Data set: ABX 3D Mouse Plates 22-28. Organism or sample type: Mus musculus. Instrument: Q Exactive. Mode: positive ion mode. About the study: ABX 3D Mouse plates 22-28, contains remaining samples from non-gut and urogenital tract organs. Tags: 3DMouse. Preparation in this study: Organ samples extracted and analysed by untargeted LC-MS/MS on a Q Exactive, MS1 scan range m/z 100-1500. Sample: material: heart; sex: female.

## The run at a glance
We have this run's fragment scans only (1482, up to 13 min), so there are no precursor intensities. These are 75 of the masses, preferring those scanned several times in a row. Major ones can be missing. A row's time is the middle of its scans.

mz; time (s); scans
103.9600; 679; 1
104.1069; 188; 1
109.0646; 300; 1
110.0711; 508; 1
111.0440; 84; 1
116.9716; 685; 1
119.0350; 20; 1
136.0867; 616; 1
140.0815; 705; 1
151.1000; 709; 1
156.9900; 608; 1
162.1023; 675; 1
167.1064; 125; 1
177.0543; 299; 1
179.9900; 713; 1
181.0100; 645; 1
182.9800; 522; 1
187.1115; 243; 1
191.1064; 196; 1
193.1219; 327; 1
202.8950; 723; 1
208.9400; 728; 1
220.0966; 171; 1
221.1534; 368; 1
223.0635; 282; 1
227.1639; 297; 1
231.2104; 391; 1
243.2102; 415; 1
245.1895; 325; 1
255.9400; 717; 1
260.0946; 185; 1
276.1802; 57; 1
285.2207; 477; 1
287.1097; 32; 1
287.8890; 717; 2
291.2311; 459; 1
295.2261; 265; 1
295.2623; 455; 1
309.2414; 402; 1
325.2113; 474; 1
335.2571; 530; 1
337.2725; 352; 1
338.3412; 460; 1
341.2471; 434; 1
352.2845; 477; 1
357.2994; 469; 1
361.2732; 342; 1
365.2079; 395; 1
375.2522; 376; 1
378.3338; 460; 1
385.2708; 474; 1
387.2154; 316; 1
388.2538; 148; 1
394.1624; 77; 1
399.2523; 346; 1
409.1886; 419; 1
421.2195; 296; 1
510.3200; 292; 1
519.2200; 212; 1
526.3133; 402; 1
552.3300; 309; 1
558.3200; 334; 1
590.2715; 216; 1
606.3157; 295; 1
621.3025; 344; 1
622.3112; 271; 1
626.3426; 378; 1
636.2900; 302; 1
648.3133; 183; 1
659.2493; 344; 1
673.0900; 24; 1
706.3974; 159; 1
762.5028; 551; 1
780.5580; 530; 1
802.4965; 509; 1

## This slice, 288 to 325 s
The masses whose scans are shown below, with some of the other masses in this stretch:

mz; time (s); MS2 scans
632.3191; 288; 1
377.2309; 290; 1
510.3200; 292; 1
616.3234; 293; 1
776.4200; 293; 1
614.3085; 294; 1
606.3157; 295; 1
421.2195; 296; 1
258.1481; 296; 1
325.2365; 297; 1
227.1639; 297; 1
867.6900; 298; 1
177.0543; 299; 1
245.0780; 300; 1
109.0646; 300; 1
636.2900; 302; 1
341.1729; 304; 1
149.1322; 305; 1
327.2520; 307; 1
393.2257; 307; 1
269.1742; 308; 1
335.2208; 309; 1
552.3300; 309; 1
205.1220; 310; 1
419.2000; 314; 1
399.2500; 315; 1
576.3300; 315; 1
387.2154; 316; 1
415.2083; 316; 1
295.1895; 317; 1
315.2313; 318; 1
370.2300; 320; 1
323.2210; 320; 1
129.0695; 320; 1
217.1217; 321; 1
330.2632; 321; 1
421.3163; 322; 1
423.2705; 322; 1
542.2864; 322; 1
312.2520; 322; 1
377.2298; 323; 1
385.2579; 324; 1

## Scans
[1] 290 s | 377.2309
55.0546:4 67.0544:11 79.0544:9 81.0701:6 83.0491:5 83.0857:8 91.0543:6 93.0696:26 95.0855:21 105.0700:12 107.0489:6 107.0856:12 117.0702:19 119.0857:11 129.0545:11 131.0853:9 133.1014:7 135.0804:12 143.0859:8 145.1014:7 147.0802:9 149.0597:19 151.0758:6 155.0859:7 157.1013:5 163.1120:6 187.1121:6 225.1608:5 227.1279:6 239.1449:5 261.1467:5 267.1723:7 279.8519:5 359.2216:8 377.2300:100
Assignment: The ion is C22H33O5+. Estimated probability 1.00.
Fragment ions: 377.2300 C22H33O5+ (precursor) | 359.2216 C22H31O4+ (loss of H2O) | 227.1279 C12H19O4+ | 187.1121 C13H15O+ | 163.1120 C11H15O+ | 157.1013 C12H13+ | 155.0859 C12H11+ | 151.0758 C9H11O2+ | 149.0597 C9H9O2+ | 147.0802 C10H11O+ | 145.1014 C11H13+ | 143.0859 C11H11+ | 135.0804 C9H11O+ | 133.1014 C10H13+ | 131.0853 C10H11+ | 129.0545 C6H9O3+ | 119.0857 C9H11+ | 117.0702 C9H9+ | 107.0856 C8H11+ | 107.0489 C7H7O+ | 105.0700 C8H9+ | 95.0855 C7H11+ | 93.0696 C7H9+ | 91.0543 C7H7+ | 83.0857 C6H11+ | 83.0491 C5H7O+ | 81.0701 C6H9+ | 79.0544 C6H7+ | 67.0544 C5H7+ | 55.0546 C4H7+

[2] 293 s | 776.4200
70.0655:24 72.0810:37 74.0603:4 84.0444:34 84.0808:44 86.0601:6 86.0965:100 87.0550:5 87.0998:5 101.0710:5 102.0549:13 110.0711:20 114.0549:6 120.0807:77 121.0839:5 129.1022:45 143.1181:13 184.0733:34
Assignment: Fragments with one fitting formula: 143.1181 C7H15N2O+, 129.1022 C6H13N2O+, 120.0807 C8H10N+, 114.0549 C5H8NO2+, 110.0711 C5H8N3+, 102.0549 C4H8NO2+, 101.0710 C4H9N2O+, 87.0550 C3H7N2O+, 86.0965 C5H12N+, 86.0601 C4H8NO+, 84.0808 C5H10N+, 84.0444 C4H6NO+, 72.0810 C4H10N+, 70.0655 C4H8N+.

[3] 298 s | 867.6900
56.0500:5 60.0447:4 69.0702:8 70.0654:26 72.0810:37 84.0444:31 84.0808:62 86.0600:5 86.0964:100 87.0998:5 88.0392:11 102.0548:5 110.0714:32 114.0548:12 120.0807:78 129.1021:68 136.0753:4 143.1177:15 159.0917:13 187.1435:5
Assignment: Fragments with one fitting formula: 159.0917 C10H11N2+, 143.1177 C7H15N2O+, 129.1021 C6H13N2O+, 120.0807 C8H10N+, 114.0548 C5H8NO2+, 110.0714 C5H8N3+, 102.0548 C4H8NO2+, 88.0392 C3H6NO2+, 86.0964 C5H12N+, 84.0808 C5H10N+, 84.0444 C4H6NO+, 72.0810 C4H10N+, 70.0654 C4H8N+, 69.0702 C5H9+, 56.0500 C3H6N+.

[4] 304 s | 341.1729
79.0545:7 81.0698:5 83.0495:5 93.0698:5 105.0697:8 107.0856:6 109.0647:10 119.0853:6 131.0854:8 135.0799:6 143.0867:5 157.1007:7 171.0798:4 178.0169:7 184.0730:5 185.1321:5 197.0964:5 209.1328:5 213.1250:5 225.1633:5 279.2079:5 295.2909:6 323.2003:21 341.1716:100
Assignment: Best ion formula, uncertain: C19H26NaO4+. A better scan would help confirm this. Estimated probability 0.67.
Fragment ions: 341.1716 C19H26NaO4+ (precursor) | 225.1633 C17H21+ | 213.1250 C13H18NaO+ | 209.1328 C16H17+ | 197.0964 C14H13O+ | 185.1321 C14H17+ | 171.0798 C12H11O+ | 157.1007 C12H13+ | 135.0799 C9H11O+ | 131.0854 C10H11+ | 119.0853 C9H11+ | 109.0647 C7H9O+ | 107.0856 C8H11+ | 105.0697 C8H9+ | 93.0698 C7H9+ | 83.0495 C5H7O+ | 81.0698 C6H9+ | 79.0545 C6H7+

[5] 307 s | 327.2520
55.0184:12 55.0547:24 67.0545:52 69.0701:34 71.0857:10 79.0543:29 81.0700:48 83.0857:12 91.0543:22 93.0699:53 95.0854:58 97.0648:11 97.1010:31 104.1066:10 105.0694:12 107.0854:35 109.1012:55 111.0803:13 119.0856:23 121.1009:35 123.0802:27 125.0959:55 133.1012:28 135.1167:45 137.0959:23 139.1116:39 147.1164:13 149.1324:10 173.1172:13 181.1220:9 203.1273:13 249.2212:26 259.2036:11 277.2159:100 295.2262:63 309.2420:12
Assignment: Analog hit: FA 18:1;O methyl ester | [M+H-H2O]+ | delta +31.9898 | +O2. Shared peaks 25, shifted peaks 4. Ion formula C19H35O4+. The formula is firmer than the structure.
Fragment ions: 295.2262 C18H31O3+ (loss of CH4O) | 277.2159 C18H29O2+ | 181.1220 C11H17O2+ | 149.1324 C11H17+ | 147.1164 C11H15+ | 139.1116 C9H15O+ | 137.0959 C9H13O+ | 135.1167 C10H15+ | 133.1012 C10H13+ | 125.0959 C8H13O+ | 121.1009 C9H13+ | 119.0856 C9H11+ | 111.0803 C7H11O+ | 109.1012 C8H13+ | 107.0854 C8H11+ | 105.0694 C8H9+ | 97.1010 C7H13+ | 97.0648 C6H9O+ | 95.0854 C7H11+ | 93.0699 C7H9+ | 91.0543 C7H7+ | 83.0857 C6H11+ | 81.0700 C6H9+ | 79.0543 C6H7+ | 71.0857 C5H11+ | 69.0701 C5H9+ | 67.0545 C5H7+ | 55.0547 C4H7+

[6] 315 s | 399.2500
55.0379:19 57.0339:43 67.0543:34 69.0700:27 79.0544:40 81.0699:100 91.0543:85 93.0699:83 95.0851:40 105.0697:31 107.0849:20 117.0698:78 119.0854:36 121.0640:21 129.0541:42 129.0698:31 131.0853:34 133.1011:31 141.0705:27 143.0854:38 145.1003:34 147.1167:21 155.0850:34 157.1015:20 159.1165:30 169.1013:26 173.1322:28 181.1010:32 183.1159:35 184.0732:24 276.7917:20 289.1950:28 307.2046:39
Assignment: The ion is C25H35O4+. Estimated probability 0.96.
Fragment ions: 307.2046 C22H27O+ (loss of C3H8O3) | 289.1950 C22H25+ | 183.1159 C14H15+ | 181.1010 C14H13+ | 173.1322 C13H17+ | 169.1013 C13H13+ | 159.1165 C12H15+ | 157.1015 C12H13+ | 155.0850 C12H11+ | 147.1167 C11H15+ | 145.1003 C11H13+ | 143.0854 C11H11+ | 141.0705 C11H9+ | 133.1011 C10H13+ | 131.0853 C10H11+ | 129.0698 C10H9+ | 129.0541 C6H9O3+ | 121.0640 C8H9O+ | 119.0854 C9H11+ | 117.0698 C9H9+ | 107.0849 C8H11+ | 105.0697 C8H9+ | 95.0851 C7H11+ | 93.0699 C7H9+ | 91.0543 C7H7+ | 81.0699 C6H9+ | 79.0544 C6H7+ | 69.0700 C5H9+ | 67.0543 C5H7+ | 57.0339 C3H5O+

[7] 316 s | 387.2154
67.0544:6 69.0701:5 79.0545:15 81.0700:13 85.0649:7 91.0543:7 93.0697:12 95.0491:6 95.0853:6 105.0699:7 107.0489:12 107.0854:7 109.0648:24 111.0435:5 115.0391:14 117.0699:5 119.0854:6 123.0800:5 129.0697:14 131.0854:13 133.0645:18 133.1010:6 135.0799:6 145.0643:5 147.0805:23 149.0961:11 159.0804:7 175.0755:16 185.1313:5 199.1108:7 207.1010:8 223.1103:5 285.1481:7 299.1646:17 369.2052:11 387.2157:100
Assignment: The ion is C23H31O5+. Estimated probability 0.98.
Fragment ions: 387.2157 C23H31O5+ (precursor) | 369.2052 C23H29O4+ (loss of H2O) | 299.1646 C19H23O3+ (loss of C4H8O2) | 285.1481 C18H21O3+ | 207.1010 C12H15O3+ | 199.1108 C14H15O+ | 175.0755 C11H11O2+ | 159.0804 C11H11O+ | 149.0961 C10H13O+ | 147.0805 C10H11O+ | 145.0643 C10H9O+ | 135.0799 C9H11O+ | 133.1010 C10H13+ | 133.0645 C9H9O+ | 131.0854 C10H11+ | 129.0697 C10H9+ | 123.0800 C8H11O+ | 119.0854 C9H11+ | 117.0699 C9H9+ | 115.0391 C5H7O3+ | 111.0435 C6H7O2+ | 109.0648 C7H9O+ | 107.0854 C8H11+ | 107.0489 C7H7O+ | 105.0699 C8H9+ | 95.0853 C7H11+ | 95.0491 C6H7O+ | 93.0697 C7H9+ | 91.0543 C7H7+ | 85.0649 C5H9O+ | 81.0700 C6H9+ | 79.0545 C6H7+ | 69.0701 C5H9+ | 67.0544 C5H7+

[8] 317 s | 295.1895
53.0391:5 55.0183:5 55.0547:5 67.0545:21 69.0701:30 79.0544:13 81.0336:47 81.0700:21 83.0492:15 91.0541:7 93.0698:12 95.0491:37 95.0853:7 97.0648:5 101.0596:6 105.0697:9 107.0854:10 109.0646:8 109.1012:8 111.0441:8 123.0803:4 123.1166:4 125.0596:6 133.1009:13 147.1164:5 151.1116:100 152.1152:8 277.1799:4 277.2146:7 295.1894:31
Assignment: The ion is C17H27O4+. Estimated probability 0.99.
Fragment ions: 295.1894 C17H27O4+ (precursor) | 277.1799 C17H25O3+ (loss of H2O) | 151.1116 C10H15O+ | 147.1164 C11H15+ | 133.1009 C10H13+ | 125.0596 C7H9O2+ | 123.1166 C9H15+ | 123.0803 C8H11O+ | 111.0441 C6H7O2+ | 109.1012 C8H13+ | 109.0646 C7H9O+ | 107.0854 C8H11+ | 105.0697 C8H9+ | 101.0596 C5H9O2+ | 97.0648 C6H9O+ | 95.0853 C7H11+ | 95.0491 C6H7O+ | 93.0698 C7H9+ | 91.0541 C7H7+ | 83.0492 C5H7O+ | 81.0700 C6H9+ | 81.0336 C5H5O+ | 79.0544 C6H7+ | 69.0701 C5H9+ | 67.0545 C5H7+ | 55.0547 C4H7+ | 55.0183 C3H3O+ | 53.0391 C4H5+

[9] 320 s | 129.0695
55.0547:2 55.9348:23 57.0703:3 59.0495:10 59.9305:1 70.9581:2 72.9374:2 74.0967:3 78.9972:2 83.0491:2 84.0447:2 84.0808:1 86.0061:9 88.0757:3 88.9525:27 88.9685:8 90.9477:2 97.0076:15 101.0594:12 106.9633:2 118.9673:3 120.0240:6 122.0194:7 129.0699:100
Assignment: Best ion formula, uncertain: C10H9+. May be an in-source fragment.

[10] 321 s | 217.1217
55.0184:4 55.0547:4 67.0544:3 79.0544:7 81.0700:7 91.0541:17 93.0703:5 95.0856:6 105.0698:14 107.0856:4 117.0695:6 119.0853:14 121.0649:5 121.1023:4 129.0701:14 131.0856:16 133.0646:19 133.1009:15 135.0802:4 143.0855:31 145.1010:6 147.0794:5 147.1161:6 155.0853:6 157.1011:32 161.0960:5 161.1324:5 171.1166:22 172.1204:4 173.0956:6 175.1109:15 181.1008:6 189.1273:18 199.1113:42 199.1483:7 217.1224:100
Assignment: The ion is C14H17O2+. Estimated probability 1.00.
Fragment ions: 217.1224 C14H17O2+ (precursor) | 199.1113 C14H15O+ (loss of H2O) | 189.1273 C13H17O+ (loss of CO) | 181.1008 C14H13+ (loss of 2 H2O) | 175.1109 C12H15O+ (loss of C2H2O) | 173.0956 C12H13O+ (loss of C2H4O) | 171.1166 C13H15+ (loss of CH2O2) | 161.1324 C12H17+ (loss of C2O2) | 161.0960 C11H13O+ (loss of C3H4O) | 157.1011 C12H13+ (loss of C2H4O2) | 155.0853 C12H11+ (loss of C2H6O2) | 147.1161 C11H15+ (loss of C3H2O2) | 147.0794 C10H11O+ (loss of C4H6O) | 145.1010 C11H13+ (loss of C3H4O2) | 143.0855 C11H11+ (loss of C3H6O2) | 135.0802 C9H11O+ (loss of C5H6O) | 133.1009 C10H13+ (loss of C4H4O2) | 133.0646 C9H9O+ (loss of C5H8O) | 131.0856 C10H11+ (loss of C4H6O2) | 129.0701 C10H9+ (loss of C4H8O2) | 121.0649 C8H9O+ (loss of C6H8O) | 119.0853 C9H11+ (loss of C5H6O2) | 117.0695 C9H9+ | 107.0856 C8H11+ | 105.0698 C8H9+ | 95.0856 C7H11+ | 93.0703 C7H9+ | 91.0541 C7H7+ | 81.0700 C6H9+ | 79.0544 C6H7+ | 67.0544 C5H7+ | 55.0547 C4H7+ | 55.0184 C3H3O+

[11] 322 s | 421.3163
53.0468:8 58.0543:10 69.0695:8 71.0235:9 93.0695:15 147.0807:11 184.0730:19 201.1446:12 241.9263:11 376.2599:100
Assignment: Neutral losses: C2H7N to 376.2599. Fragments with one fitting formula: 93.0695 C7H9+, 71.0235 C2H3N2O+, 69.0695 C5H9+. Formula candidates: C23H41N4O3+ 0.35.

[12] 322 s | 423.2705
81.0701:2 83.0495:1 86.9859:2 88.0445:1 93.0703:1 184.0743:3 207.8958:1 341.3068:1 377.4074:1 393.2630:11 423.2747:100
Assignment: Fragments with one fitting formula: 93.0703 C7H9+, 83.0495 C5H7O+, 81.0701 C6H9+.

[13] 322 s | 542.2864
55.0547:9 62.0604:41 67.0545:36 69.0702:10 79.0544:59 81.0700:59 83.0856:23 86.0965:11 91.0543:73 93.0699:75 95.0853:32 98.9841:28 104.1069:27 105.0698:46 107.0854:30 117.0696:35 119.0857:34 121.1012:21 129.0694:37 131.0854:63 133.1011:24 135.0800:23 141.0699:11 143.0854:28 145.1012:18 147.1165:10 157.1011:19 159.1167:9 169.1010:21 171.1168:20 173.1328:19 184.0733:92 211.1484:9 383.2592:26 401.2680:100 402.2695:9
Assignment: Best ion formula, uncertain: C27H45NO8P+. Estimated probability 0.58.
Fragment ions: 401.2680 C25H37O4+ | 383.2592 C25H35O3+ | 211.1484 C16H19+ | 184.0733 C5H15NO4P+ | 173.1328 C13H17+ | 171.1168 C13H15+ | 169.1010 C13H13+ | 159.1167 C12H15+ | 157.1011 C12H13+ | 147.1165 C11H15+ | 145.1012 C11H13+ | 143.0854 C11H11+ | 141.0699 C11H9+ | 135.0800 C9H11O+ | 133.1011 C10H13+ | 131.0854 C10H11+ | 129.0694 C10H9+ | 121.1012 C9H13+ | 119.0857 C9H11+ | 117.0696 C9H9+ | 107.0854 C8H11+ | 105.0698 C8H9+ | 104.1069 C5H14NO+ | 98.9841 H4O4P+ | 95.0853 C7H11+ | 93.0699 C7H9+ | 91.0543 C7H7+ | 86.0965 C5H12N+ | 83.0856 C6H11+ | 81.0700 C6H9+ | 79.0544 C6H7+ | 69.0702 C5H9+ | 67.0545 C5H7+ | 62.0604 C2H8NO+ | 55.0547 C4H7+

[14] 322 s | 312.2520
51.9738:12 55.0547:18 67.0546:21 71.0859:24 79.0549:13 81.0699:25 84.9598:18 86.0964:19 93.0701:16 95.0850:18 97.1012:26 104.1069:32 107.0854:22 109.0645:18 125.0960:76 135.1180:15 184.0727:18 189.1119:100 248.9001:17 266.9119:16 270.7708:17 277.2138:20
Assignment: Fragments with one fitting formula: 125.0960 C8H13O+, 109.0645 C7H9O+, 107.0854 C8H11+, 104.1069 C5H14NO+, 97.1012 C7H13+, 95.0850 C7H11+, 93.0701 C7H9+, 86.0964 C5H12N+, 81.0699 C6H9+, 71.0859 C5H11+, 67.0546 C5H7+, 55.0547 C4H7+.

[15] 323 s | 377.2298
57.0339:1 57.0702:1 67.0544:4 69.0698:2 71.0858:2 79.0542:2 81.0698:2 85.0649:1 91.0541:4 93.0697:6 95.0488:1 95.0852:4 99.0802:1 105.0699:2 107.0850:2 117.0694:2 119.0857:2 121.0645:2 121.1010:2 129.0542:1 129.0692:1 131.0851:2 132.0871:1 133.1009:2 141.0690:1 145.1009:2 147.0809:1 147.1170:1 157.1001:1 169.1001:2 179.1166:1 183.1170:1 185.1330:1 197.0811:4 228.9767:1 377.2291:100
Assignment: Best ion formula, uncertain: C20H34NaO5+. This ion alone may not settle the call. Estimated probability 0.60.
Fragment ions: 377.2291 C20H34NaO5+ (precursor) | 197.0811 C10H13O4+ | 185.1330 C14H17+ | 183.1170 C14H15+ | 169.1001 C13H13+ | 157.1001 C12H13+ | 147.1170 C11H15+ | 147.0809 C10H11O+ | 145.1009 C11H13+ | 141.0690 C11H9+ | 133.1009 C10H13+ | 131.0851 C10H11+ | 129.0692 C10H9+ | 129.0542 C6H9O3+ | 121.1010 C9H13+ | 121.0645 C8H9O+ | 119.0857 C9H11+ | 117.0694 C9H9+ | 107.0850 C8H11+ | 105.0699 C8H9+ | 99.0802 C6H11O+ | 95.0852 C7H11+ | 95.0488 C6H7O+ | 93.0697 C7H9+ | 91.0541 C7H7+ | 85.0649 C5H9O+ | 81.0698 C6H9+ | 79.0542 C6H7+ | 71.0858 C5H11+ | 69.0698 C5H9+ | 67.0544 C5H7+ | 57.0702 C4H9+ | 57.0339 C3H5O+

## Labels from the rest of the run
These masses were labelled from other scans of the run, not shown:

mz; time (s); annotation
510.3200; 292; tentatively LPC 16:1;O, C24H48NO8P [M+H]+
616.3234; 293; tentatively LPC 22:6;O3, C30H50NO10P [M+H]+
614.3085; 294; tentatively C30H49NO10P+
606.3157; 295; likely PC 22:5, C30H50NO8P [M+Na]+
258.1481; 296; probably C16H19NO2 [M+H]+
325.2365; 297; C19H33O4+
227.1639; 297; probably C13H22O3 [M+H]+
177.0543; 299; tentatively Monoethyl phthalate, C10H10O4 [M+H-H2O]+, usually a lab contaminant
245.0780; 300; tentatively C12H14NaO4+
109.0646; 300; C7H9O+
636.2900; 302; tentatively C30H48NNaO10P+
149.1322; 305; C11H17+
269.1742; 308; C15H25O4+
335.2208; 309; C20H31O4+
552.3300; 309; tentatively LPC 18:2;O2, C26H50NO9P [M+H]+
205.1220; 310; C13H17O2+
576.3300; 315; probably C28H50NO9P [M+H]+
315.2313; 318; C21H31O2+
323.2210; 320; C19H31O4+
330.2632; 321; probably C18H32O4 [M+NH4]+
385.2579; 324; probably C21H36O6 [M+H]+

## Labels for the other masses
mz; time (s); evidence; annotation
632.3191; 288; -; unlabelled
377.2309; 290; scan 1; C22H33O5+
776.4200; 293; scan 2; unlabelled
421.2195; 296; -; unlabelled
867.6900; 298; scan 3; unlabelled
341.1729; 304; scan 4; tentatively C19H26NaO4+
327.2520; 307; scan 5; C19H35O4+
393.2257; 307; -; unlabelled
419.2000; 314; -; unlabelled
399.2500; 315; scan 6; C25H35O4+
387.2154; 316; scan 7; C23H31O5+
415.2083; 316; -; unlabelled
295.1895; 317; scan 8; C17H27O4+
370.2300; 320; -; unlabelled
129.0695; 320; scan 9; tentatively C10H9+
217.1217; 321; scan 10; C14H17O2+
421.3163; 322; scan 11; unlabelled
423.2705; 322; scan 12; unlabelled
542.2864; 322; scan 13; tentatively C27H45NO8P+
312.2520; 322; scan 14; unlabelled
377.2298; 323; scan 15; tentatively C20H34NaO5+